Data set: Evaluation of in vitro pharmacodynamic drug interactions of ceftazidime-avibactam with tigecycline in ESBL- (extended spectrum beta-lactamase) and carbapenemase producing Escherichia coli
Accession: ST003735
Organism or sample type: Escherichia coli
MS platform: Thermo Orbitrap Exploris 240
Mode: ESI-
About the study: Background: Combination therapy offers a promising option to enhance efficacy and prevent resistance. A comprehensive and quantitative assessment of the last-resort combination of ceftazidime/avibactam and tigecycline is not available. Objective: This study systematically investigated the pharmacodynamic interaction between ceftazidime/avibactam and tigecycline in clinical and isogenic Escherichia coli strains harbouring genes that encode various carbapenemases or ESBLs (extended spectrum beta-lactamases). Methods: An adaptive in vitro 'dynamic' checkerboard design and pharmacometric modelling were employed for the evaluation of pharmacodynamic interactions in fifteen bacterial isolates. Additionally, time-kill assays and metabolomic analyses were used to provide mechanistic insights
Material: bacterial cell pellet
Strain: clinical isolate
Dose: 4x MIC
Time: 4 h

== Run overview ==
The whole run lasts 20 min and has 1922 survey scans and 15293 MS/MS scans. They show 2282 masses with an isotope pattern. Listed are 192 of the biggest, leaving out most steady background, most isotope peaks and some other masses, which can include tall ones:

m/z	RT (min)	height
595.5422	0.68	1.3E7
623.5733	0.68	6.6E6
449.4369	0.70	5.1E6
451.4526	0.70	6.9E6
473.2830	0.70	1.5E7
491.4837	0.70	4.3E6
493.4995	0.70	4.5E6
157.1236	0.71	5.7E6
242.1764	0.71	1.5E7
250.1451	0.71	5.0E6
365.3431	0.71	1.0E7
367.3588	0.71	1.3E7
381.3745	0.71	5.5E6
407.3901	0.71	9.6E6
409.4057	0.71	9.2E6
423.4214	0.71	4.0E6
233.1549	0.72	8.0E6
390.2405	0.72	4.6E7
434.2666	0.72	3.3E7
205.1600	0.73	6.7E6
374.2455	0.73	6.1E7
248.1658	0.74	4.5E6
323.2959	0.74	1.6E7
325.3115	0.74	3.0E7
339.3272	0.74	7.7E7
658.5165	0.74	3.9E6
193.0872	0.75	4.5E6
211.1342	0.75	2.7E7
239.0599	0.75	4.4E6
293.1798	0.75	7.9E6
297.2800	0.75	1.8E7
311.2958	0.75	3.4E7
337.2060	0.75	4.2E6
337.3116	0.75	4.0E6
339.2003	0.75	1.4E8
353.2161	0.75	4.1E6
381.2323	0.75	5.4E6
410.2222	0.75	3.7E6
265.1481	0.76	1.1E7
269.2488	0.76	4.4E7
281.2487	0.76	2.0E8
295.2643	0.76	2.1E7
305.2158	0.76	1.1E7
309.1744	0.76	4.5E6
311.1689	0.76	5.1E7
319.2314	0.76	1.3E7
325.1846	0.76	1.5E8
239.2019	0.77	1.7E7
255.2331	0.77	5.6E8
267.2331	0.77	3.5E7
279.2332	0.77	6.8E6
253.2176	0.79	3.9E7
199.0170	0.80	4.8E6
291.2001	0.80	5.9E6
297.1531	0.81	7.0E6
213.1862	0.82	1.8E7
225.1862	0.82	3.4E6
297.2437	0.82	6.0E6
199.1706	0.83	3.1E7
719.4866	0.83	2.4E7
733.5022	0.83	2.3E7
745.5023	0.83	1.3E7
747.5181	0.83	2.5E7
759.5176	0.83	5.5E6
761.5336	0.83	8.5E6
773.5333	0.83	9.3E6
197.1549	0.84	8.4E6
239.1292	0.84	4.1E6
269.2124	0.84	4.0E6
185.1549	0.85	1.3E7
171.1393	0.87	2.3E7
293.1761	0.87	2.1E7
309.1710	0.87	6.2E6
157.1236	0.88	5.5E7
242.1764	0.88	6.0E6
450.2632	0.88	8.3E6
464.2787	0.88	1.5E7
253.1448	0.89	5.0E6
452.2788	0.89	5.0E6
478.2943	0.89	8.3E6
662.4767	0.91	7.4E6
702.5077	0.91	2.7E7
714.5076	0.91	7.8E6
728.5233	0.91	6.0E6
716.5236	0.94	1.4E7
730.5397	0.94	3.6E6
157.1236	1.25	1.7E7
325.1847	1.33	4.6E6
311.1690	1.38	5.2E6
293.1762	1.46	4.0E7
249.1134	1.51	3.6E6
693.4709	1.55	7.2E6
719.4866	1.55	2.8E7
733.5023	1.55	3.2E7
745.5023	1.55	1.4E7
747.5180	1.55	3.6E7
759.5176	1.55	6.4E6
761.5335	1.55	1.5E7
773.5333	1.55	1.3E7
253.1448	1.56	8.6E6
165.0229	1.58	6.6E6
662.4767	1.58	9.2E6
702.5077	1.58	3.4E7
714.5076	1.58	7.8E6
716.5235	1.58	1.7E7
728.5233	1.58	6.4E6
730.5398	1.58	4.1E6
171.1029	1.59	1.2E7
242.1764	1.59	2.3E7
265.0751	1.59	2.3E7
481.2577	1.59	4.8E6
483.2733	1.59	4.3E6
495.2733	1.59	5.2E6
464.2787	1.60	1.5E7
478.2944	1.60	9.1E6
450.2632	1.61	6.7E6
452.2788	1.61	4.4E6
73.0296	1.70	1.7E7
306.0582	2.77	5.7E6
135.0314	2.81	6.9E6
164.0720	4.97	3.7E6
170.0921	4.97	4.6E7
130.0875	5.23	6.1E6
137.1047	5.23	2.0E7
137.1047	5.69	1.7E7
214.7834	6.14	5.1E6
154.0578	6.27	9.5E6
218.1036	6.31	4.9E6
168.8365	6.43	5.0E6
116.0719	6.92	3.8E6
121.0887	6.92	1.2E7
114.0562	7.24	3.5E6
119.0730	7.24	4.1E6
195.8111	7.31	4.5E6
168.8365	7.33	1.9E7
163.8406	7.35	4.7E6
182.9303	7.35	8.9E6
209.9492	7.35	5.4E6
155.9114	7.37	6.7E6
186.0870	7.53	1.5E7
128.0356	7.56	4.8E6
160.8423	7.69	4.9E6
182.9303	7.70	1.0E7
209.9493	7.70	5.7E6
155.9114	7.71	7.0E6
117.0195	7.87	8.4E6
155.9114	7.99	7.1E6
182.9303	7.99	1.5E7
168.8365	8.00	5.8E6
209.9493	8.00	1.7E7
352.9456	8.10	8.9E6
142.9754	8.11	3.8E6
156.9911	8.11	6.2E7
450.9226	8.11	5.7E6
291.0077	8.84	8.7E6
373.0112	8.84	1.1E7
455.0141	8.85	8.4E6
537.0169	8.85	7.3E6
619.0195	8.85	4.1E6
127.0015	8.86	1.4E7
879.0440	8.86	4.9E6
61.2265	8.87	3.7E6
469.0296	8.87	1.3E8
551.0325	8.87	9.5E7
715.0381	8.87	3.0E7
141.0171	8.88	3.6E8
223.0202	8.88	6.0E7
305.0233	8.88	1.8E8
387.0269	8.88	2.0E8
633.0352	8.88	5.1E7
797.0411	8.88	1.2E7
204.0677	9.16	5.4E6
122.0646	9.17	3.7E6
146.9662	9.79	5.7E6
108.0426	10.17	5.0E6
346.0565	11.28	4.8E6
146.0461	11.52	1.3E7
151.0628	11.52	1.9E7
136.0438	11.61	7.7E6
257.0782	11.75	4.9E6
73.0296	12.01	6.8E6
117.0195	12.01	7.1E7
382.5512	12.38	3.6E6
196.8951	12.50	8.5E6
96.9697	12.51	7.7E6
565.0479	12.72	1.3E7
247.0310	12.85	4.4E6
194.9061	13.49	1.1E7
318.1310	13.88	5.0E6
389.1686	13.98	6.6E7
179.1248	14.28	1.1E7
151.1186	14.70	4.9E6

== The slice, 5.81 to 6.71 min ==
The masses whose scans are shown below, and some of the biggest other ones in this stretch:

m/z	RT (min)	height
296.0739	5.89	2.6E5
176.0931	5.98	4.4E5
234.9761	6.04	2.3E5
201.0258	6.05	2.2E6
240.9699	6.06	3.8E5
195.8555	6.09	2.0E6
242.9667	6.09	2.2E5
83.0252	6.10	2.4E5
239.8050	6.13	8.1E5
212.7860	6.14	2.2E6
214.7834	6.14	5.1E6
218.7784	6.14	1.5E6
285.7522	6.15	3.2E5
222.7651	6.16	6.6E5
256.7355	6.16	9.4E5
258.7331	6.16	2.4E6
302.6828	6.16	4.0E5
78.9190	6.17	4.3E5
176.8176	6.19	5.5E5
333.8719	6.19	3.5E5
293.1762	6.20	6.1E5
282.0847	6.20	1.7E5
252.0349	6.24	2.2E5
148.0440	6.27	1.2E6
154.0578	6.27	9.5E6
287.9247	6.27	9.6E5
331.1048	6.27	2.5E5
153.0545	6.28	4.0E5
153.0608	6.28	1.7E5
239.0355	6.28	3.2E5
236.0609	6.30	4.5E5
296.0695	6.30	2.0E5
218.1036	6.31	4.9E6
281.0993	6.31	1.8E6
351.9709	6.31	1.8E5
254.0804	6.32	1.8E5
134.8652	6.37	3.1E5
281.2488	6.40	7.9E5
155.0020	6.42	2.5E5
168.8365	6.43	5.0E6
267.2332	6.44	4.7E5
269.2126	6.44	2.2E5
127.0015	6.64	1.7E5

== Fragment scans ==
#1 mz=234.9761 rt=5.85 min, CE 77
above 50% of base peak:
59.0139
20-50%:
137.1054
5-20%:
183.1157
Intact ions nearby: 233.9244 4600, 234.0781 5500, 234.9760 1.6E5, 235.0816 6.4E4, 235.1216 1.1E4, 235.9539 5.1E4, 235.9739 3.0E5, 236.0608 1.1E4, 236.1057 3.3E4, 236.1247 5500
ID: Reads as inorganic or metal-containing ion. This scan alone may not settle the call. (p = 0.78)

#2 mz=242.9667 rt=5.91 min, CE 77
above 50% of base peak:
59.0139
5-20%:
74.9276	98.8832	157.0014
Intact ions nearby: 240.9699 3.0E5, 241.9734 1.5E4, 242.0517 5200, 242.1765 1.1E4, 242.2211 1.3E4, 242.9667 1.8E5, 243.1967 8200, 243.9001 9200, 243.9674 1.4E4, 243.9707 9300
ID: Best ion formula, uncertain: C9H8BrO3-. This scan alone may not settle the call. (p = 0.70).
Peak formulas, by exact mass: 59.0139 C2H3O2- (C7H5BrO lost)

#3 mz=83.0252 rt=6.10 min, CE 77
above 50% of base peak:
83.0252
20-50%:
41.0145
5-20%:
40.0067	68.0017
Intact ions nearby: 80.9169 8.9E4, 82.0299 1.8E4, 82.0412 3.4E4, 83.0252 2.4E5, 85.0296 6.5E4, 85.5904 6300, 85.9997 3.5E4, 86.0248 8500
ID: C3H3N2O-; most likely C3H4N2O as [M-H]-. No structure assigned. (p = 0.99).
Peak formulas, by exact mass: 68.0017 C2N2O-•; 83.0252 precursor
Candidates for C3H4N2O [M-H]-, with the chance of each: N-cyanoacetamide, CC(=O)NC#N 43%; other 57%

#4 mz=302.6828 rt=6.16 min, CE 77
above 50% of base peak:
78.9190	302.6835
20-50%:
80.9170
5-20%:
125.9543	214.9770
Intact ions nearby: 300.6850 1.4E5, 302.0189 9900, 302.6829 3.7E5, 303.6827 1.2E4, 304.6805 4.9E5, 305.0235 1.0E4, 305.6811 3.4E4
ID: Reads as inorganic or metal-containing ion. (p = 0.65)

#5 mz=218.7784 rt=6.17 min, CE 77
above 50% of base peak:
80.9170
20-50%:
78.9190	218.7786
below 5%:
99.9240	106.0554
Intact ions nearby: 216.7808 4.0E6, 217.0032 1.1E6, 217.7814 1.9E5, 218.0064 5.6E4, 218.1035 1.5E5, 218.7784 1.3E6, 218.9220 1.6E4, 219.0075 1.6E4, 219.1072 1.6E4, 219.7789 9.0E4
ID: Reads as inorganic or metal-containing ion. (p = 0.65)

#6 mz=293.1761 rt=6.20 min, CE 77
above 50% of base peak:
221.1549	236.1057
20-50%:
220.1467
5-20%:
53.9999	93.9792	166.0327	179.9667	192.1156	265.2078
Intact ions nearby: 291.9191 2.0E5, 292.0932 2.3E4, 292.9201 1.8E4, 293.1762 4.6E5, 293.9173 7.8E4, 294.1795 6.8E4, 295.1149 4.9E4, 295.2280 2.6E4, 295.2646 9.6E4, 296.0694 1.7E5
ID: The ion is best explained as C17H25O4-.
Peak formulas, by exact mass: 192.1156 C12H16O2-•; 220.1467 C14H20O2-•; 221.1549 C14H21O2- (C3H4O2 lost); 236.1057 C13H16O4-•

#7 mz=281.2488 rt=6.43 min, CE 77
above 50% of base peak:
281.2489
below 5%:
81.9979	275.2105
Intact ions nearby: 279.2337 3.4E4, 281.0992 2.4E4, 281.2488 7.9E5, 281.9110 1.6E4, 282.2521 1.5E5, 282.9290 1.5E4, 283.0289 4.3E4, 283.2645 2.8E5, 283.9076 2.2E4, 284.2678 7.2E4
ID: The ion is C18H33O2-. This scan alone may not settle the call.

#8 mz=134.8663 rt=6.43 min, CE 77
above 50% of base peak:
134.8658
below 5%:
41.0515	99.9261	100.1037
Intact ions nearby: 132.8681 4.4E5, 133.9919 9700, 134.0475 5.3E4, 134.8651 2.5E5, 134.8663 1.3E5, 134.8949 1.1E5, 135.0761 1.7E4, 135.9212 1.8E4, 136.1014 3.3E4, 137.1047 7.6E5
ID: Reads as inorganic or metal-containing ion. This scan alone may not settle the call. (p = 0.78) The spectrum may be mixed.

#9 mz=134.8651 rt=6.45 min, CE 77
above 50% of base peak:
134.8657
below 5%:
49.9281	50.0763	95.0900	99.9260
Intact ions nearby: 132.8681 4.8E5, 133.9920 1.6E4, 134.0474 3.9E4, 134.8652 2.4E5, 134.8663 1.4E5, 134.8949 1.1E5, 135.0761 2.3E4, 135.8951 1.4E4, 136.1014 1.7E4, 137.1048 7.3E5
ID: Reads as inorganic or metal-containing ion. This scan alone may not settle the call. (p = 0.78) The spectrum may be mixed.

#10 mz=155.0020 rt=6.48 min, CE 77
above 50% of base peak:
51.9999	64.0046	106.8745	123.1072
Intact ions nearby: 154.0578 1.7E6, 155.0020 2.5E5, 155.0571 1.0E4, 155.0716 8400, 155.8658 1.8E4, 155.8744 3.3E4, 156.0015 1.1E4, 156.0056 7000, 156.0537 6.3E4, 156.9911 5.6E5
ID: Best ion formula, uncertain: C3H7O5S-. Much of the strong signal is not assigned to this ion.

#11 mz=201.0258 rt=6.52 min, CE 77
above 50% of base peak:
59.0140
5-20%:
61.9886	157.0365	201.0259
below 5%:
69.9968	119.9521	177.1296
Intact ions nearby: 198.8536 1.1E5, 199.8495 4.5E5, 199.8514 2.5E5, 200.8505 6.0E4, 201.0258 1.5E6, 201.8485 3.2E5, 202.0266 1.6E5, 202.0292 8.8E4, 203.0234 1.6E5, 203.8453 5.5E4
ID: Candidate ion formulas, none certain: C5H13O4S2-, score 0.16. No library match.

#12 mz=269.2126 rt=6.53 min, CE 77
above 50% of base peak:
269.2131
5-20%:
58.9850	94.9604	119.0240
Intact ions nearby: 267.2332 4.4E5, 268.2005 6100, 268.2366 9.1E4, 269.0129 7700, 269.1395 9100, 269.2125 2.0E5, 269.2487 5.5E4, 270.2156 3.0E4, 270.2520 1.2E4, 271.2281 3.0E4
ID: Best ion formula, uncertain: C16H29O3-.

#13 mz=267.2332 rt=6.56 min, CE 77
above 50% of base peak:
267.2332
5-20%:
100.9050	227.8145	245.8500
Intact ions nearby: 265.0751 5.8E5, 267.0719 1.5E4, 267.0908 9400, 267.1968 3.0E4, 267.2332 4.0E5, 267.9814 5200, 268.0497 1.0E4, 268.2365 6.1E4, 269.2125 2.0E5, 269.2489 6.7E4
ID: Best ion formula, uncertain: C17H31O2-.

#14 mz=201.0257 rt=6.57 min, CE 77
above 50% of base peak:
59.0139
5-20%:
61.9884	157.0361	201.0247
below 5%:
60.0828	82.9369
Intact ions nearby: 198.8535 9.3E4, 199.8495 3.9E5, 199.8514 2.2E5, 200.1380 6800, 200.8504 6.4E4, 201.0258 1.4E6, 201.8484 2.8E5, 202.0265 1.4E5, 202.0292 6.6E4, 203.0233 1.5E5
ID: Candidate ion formulas, none certain: C5H13O4S2-, score 0.11. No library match.

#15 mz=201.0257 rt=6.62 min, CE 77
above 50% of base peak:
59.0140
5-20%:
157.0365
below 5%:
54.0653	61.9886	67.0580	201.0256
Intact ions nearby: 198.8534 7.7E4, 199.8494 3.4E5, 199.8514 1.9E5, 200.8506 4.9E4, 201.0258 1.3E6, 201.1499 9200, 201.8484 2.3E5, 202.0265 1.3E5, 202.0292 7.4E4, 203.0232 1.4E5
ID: Candidate ion formulas, none certain: C5H13O4S2-, score 0.13. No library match.

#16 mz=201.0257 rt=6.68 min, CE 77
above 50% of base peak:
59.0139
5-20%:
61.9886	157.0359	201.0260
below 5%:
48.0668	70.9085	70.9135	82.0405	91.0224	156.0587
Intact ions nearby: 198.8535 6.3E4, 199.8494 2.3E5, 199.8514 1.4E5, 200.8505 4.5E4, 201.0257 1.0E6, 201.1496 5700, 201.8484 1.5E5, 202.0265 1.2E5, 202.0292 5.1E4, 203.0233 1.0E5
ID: Candidate ion formulas, none certain: C5H13O4S2-, score 0.14. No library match.

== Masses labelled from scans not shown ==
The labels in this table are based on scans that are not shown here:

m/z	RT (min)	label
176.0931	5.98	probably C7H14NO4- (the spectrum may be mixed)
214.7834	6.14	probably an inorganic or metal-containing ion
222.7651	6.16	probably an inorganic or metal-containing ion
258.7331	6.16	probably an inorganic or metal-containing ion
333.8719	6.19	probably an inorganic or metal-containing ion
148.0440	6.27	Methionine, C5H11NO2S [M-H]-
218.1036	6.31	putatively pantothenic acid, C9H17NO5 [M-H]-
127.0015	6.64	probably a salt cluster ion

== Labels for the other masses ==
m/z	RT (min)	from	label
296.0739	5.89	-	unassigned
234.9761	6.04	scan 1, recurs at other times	probably an inorganic or metal-containing ion (perhaps background, or a peak's tail)
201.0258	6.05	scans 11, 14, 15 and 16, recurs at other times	unassigned (perhaps background, or a peak's tail)
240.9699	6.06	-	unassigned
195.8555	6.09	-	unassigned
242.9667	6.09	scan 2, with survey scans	probably an isotope peak of 240.9699, and not the ion that its scan alone suggests
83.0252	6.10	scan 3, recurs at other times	probably C3H4N2O [M-H]- (perhaps background, or a peak's tail)
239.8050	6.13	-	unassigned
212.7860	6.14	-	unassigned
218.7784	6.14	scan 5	probably an inorganic or metal-containing ion
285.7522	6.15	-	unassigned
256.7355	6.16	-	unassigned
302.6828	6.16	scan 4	probably an inorganic or metal-containing ion
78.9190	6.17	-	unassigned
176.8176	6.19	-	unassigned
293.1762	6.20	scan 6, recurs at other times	C17H25O4- (perhaps background, or a peak's tail)
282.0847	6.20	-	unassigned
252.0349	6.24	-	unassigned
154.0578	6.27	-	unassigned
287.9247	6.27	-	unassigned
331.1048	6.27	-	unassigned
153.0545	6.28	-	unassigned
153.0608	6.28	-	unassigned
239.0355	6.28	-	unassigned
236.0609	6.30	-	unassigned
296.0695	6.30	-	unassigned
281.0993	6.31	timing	probably [M+NO3]- of the molecule that gives 218.1036 (putatively pantothenic acid)
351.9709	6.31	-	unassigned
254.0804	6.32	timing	probably [M+Cl]- of the molecule that gives 218.1036 (putatively pantothenic acid)
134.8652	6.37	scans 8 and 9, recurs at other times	probably an inorganic or metal-containing ion (perhaps background, or a peak's tail)
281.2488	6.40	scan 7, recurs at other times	probably C18H33O2- (perhaps background, or a peak's tail)
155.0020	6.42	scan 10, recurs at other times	tentatively C3H7O5S- (the spectrum may be mixed) (perhaps background, or a peak's tail)
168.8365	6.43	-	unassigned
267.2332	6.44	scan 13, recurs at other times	tentatively C17H31O2- (perhaps background, or a peak's tail)
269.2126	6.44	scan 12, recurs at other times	tentatively C16H29O3- (perhaps background, or a peak's tail)

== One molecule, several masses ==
- At 6.31 min, 3 masses probably come from one molecule, putatively pantothenic acid (C9H17NO5): 218.1036 [M-H]-, 254.0804 [M+Cl]- and 281.0993 [M+NO3]-.